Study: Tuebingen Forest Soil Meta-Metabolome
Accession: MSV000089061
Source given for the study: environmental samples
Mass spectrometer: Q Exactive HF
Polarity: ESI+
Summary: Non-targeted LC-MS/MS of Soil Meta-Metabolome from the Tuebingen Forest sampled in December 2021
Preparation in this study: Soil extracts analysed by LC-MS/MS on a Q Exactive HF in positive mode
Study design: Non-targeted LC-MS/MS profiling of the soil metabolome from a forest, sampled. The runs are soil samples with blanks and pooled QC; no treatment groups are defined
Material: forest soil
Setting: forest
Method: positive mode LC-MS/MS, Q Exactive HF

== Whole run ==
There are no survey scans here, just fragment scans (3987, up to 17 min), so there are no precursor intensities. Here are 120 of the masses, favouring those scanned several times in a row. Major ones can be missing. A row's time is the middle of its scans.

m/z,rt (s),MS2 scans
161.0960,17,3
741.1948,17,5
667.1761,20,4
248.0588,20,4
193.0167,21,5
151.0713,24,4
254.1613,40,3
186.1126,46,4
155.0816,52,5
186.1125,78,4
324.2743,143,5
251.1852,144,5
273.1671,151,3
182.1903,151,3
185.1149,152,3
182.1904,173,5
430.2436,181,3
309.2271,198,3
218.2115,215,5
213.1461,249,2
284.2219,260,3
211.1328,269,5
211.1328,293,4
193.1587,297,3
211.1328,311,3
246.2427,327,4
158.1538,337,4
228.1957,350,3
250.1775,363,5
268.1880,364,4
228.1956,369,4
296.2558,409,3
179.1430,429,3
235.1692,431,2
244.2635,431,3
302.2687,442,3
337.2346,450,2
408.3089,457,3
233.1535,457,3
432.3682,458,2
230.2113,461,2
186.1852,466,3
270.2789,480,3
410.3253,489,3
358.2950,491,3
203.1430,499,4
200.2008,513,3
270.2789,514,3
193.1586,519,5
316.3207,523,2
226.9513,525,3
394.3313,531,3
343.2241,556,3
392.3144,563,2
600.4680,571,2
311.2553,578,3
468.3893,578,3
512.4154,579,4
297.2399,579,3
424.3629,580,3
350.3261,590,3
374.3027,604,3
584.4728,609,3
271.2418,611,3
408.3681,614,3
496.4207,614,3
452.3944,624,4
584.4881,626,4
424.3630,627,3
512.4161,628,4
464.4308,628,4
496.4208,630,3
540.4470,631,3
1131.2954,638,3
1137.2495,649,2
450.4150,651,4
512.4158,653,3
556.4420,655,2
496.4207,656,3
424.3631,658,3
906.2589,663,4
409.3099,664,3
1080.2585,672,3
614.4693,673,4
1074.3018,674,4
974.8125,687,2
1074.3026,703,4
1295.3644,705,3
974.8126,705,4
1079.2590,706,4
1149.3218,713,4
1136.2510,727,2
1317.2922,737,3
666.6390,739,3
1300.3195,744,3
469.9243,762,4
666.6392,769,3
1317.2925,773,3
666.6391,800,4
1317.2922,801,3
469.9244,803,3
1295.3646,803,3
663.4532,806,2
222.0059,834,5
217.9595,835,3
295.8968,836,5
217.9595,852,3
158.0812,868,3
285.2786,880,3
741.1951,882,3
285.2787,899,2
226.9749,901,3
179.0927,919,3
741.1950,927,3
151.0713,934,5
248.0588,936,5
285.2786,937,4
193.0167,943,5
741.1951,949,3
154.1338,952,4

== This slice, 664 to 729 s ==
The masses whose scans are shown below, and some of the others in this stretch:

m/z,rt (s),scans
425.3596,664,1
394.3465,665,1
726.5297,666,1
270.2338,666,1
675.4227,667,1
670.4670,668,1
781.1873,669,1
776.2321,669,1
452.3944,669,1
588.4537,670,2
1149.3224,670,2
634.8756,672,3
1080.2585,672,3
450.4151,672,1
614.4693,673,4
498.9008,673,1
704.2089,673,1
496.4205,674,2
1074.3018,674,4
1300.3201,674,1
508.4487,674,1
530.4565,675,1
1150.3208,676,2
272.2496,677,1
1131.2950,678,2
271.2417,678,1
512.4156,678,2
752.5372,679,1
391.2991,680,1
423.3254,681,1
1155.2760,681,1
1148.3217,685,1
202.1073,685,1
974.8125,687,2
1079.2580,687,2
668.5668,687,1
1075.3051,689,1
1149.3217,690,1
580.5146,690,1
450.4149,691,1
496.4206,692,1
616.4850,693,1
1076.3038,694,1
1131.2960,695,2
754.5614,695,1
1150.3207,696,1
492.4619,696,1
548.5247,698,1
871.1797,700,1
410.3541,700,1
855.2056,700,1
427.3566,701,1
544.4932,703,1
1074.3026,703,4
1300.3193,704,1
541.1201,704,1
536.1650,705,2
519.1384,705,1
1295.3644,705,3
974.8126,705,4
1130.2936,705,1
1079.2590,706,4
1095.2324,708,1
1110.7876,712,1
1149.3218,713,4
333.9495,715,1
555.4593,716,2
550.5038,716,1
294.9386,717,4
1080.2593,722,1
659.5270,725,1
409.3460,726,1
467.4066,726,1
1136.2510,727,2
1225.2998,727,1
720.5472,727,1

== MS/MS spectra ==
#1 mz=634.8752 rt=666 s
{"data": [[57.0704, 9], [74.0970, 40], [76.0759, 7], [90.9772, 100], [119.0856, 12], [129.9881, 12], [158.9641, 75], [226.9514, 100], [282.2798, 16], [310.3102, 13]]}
Likely salt cluster ion. A better scan would help confirm this.

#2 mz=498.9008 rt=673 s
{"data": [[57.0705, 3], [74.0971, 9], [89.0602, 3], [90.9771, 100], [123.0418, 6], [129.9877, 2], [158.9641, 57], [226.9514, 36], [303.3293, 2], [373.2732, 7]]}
Likely salt cluster ion.

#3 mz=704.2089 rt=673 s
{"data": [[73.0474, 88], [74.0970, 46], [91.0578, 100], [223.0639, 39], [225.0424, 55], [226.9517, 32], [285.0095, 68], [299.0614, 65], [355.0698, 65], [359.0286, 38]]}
Likely siloxane background ion.

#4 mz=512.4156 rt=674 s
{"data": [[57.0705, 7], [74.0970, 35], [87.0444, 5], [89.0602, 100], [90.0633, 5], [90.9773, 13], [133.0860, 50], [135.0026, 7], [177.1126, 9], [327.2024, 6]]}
Composition C26H58NO8+; not identified further. Likely class: Organooxygen compounds.
Peaks: 327.2024: C14H31O8+ (loss of C12H27N); 177.1126: C8H17O4+; 133.0860: C6H13O3+; 89.0602: C4H9O2+; 87.0444: C4H7O2+; 57.0705: C4H9+

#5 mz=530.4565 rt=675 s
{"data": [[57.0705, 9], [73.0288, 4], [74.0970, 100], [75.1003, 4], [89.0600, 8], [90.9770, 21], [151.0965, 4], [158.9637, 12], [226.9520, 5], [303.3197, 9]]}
Best ion formula, uncertain: C34H60NO3+. This ion alone may not settle the call.
Peaks: 74.0970: C4H12N+; 57.0705: C4H9+

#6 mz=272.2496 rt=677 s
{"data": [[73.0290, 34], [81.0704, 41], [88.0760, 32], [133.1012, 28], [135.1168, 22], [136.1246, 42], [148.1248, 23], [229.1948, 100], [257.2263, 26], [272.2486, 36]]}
No annotation.

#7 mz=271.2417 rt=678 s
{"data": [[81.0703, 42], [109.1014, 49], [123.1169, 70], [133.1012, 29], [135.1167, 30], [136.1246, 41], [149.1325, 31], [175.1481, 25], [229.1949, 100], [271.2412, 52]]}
Composition C20H31+; not identified further.
Peaks: 271.2412: C20H31+ (precursor); 229.1949: C17H25+ (loss of C3H6); 175.1481: C13H19+ (loss of C7H12); 149.1325: C11H17+ (loss of C9H14); 135.1167: C10H15+ (loss of C10H16); 133.1012: C10H13+ (loss of C10H18); 123.1169: C9H15+ (loss of C11H16); 109.1014: C8H13+ (loss of C12H18); 81.0703: C6H9+ (loss of C14H22)

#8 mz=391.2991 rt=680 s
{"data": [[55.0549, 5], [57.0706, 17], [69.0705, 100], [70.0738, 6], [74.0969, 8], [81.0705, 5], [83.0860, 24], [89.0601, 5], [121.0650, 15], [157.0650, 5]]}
Tentative formulas, best first: C28H39O+, score 0.80. If C28H39O+: peaks explained: 157.0650 C11H9O+, 121.0650 C8H9O+, 83.0860 C6H11+, 81.0705 C6H9+, 69.0705 C5H9+, 57.0706 C4H9+, 55.0549 C4H7+.

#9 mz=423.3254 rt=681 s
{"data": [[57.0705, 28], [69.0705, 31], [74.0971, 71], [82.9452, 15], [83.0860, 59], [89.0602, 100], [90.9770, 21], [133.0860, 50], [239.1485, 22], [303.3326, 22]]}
Best ion formula, uncertain: C29H43O2+. The call may need more than this one scan.
Peaks: 83.0860: C6H11+; 69.0705: C5H9+; 57.0705: C4H9+

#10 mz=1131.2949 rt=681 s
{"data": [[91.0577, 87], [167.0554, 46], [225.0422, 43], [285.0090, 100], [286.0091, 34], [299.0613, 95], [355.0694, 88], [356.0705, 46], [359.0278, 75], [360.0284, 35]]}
Likely siloxane background ion.

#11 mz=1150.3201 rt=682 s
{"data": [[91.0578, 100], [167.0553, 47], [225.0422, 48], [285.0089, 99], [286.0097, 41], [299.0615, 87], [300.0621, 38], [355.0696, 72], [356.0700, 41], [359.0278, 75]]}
Likely siloxane background ion.

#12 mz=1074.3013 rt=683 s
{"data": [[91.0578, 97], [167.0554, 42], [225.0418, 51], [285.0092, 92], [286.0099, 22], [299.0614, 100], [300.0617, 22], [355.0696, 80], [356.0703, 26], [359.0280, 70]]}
Likely siloxane background ion.

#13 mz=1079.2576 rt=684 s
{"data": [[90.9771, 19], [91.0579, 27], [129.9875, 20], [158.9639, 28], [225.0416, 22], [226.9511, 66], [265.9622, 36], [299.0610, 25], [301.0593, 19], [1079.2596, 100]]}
No confident match or formula.

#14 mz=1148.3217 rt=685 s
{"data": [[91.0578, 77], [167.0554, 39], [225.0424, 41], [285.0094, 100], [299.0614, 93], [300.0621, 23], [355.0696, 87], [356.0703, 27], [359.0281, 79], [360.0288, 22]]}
Likely siloxane background ion.

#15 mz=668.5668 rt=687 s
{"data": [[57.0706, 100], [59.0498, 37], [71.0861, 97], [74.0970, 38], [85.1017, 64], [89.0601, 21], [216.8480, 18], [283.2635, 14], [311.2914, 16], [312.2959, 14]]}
Composition C36H78NO9+; not identified further. Likely class: Organooxygen compounds.
Peaks: 283.2635: C18H35O2+; 85.1017: C6H13+; 71.0861: C5H11+; 59.0498: C3H7O+; 57.0706: C4H9+

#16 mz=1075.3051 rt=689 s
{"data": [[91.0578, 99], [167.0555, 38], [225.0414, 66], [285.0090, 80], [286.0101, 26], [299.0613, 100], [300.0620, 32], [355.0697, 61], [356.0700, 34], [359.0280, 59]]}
Likely siloxane background ion.

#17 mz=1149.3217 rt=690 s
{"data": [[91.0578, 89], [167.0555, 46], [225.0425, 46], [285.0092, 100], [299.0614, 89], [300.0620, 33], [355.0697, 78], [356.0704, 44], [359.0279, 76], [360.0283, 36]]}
Likely siloxane background ion.

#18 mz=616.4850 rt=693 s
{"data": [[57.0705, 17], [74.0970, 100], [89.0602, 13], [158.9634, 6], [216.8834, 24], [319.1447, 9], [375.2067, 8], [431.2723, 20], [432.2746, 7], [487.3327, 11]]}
Small ions: 89.0602 C4H9O2+, 74.0970 C4H12N+.

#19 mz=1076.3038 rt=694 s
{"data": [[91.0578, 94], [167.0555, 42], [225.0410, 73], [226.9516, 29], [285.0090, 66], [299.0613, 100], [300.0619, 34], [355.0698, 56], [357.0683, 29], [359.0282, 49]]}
Likely siloxane background ion.

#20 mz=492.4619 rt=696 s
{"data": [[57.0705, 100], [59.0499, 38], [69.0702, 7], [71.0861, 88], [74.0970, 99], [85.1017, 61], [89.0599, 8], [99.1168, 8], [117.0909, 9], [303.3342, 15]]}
Small ions: 117.0909 C6H13O2+, 99.1168 C7H15+, 89.0599 C4H9O2+, 85.1017 C6H13+, 74.0970 C4H12N+, 71.0861 C5H11+, 69.0702 C5H9+.

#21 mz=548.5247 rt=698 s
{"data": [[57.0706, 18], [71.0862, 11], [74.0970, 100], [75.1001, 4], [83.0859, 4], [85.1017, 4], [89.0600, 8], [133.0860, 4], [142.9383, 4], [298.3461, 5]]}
Small ions: 89.0600 C4H9O2+, 74.0970 C4H12N+, 71.0862 C5H11+.

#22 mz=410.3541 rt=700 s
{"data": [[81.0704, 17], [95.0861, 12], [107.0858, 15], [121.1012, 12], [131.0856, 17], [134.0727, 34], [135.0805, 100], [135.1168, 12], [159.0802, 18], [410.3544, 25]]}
Small ions: 135.1168 C10H15+, 135.0805 C9H11O+, 131.0856 C10H11+, 121.1012 C9H13+, 107.0858 C8H11+, 95.0861 C7H11+, 81.0704 C6H9+.

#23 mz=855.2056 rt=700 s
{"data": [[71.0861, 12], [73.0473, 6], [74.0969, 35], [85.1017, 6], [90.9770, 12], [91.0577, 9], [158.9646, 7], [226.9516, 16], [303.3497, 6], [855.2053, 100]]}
Small ions: 85.1017 C6H13+, 74.0969 C4H12N+, 71.0861 C5H11+.

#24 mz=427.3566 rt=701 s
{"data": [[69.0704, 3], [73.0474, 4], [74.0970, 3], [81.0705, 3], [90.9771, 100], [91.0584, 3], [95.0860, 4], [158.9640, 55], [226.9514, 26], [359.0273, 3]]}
Best ion formula, uncertain: C29H47O2+. This ion alone may not settle the call. Much of the strong signal is not assigned to this ion.

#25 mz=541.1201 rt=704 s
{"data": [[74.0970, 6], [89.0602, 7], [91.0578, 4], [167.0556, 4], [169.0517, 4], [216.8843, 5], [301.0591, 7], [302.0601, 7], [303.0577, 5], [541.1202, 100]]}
Small ions: 169.0517 C9H5N4+, 89.0602 C4H9O2+, 74.0970 C4H12N+.

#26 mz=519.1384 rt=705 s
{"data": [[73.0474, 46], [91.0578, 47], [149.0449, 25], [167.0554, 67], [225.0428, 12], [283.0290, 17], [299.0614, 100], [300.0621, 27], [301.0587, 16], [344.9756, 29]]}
Likely siloxane background ion.

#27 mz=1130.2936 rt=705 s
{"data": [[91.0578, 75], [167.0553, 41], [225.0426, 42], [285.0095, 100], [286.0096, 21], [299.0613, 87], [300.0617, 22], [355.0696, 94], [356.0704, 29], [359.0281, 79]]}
Likely siloxane background ion.

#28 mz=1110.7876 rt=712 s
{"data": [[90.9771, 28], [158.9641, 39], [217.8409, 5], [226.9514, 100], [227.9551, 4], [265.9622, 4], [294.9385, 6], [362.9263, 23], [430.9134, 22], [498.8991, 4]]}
Likely salt cluster ion.

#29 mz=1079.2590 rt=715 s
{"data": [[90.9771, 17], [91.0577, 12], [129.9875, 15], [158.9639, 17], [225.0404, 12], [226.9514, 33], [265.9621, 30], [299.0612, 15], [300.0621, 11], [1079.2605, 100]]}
No confident match or formula.

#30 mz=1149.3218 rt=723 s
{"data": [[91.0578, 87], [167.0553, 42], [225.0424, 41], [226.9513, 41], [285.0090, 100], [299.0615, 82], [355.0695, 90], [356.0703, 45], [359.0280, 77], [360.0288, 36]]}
Likely siloxane background ion.

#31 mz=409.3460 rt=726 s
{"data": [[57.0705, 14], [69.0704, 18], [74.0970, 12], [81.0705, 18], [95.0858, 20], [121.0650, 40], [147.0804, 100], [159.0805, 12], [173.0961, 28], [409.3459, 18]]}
Best ion formula, uncertain: C29H45O+.
Peaks: 409.3459: C29H45O+ (precursor); 173.0961: C12H13O+; 159.0805: C11H11O+; 147.0804: C10H11O+; 121.0650: C8H9O+; 95.0858: C7H11+; 81.0705: C6H9+; 69.0704: C5H9+; 57.0705: C4H9+

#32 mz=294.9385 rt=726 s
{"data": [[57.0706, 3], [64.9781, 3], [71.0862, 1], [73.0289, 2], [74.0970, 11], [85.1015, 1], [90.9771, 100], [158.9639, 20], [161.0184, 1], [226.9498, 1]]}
Likely salt cluster ion.

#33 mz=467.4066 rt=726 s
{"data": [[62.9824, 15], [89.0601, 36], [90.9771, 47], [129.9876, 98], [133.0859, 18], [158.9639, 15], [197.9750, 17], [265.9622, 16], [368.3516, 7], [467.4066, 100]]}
Small ions: 133.0859 C6H13O3+, 89.0601 C4H9O2+.

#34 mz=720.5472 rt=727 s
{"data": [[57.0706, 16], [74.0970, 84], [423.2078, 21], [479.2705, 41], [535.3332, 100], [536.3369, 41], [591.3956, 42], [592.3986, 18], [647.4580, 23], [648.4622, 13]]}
Best ion formula, uncertain: C46H75NO3P+.

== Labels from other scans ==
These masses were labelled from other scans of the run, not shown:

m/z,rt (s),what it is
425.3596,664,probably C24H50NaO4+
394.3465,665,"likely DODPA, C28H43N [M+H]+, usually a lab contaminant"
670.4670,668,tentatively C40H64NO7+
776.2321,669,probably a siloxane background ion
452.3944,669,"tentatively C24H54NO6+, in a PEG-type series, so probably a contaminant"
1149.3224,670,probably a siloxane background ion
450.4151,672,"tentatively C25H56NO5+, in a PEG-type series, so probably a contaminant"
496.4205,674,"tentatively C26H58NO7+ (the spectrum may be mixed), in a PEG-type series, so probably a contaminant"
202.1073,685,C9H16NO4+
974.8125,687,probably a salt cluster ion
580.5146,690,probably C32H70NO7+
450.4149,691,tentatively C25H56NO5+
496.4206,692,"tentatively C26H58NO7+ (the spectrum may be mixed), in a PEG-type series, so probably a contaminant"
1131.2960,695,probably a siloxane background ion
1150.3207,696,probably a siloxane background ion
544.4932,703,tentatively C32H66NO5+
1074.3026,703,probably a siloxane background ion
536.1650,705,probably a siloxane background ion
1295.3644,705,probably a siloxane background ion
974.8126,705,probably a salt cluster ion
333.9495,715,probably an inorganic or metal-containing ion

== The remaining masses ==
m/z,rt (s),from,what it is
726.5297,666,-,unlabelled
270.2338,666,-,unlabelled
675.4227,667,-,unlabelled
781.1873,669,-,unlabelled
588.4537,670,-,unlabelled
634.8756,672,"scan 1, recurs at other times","probably a salt cluster ion (perhaps background, or a peak's tail)"
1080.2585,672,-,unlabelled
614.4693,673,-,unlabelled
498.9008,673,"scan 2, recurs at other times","probably a salt cluster ion (perhaps background, or a peak's tail)"
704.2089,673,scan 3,probably a siloxane background ion
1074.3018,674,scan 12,probably a siloxane background ion
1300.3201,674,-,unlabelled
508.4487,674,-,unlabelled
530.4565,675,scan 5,tentatively C34H60NO3+
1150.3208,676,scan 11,probably a siloxane background ion
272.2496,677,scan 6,unlabelled
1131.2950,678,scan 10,probably a siloxane background ion
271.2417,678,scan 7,C20H31+
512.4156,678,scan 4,C26H58NO8+
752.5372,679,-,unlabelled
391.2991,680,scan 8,unlabelled
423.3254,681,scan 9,tentatively C29H43O2+
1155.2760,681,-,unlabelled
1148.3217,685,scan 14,probably a siloxane background ion
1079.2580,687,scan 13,unlabelled
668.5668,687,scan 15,C36H78NO9+
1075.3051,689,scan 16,probably a siloxane background ion
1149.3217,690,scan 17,probably a siloxane background ion
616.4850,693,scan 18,unlabelled
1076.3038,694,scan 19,probably a siloxane background ion
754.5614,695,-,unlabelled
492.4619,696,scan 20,unlabelled
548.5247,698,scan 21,unlabelled
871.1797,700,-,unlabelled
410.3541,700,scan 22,unlabelled
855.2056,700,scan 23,unlabelled
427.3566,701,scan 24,tentatively C29H47O2+ (the spectrum may be mixed)
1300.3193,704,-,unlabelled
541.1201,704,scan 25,unlabelled
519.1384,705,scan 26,probably a siloxane background ion
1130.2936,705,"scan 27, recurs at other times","probably a siloxane background ion (perhaps background, or a peak's tail)"
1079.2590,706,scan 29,unlabelled
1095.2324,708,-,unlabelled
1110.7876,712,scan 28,probably a salt cluster ion
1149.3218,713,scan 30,probably a siloxane background ion
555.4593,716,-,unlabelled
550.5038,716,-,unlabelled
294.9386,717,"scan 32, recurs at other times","probably a salt cluster ion (perhaps background, or a peak's tail)"
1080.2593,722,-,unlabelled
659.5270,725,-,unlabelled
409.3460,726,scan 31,tentatively C29H45O+
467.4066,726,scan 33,unlabelled
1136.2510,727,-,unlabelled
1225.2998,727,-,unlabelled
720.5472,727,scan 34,tentatively C46H75NO3P+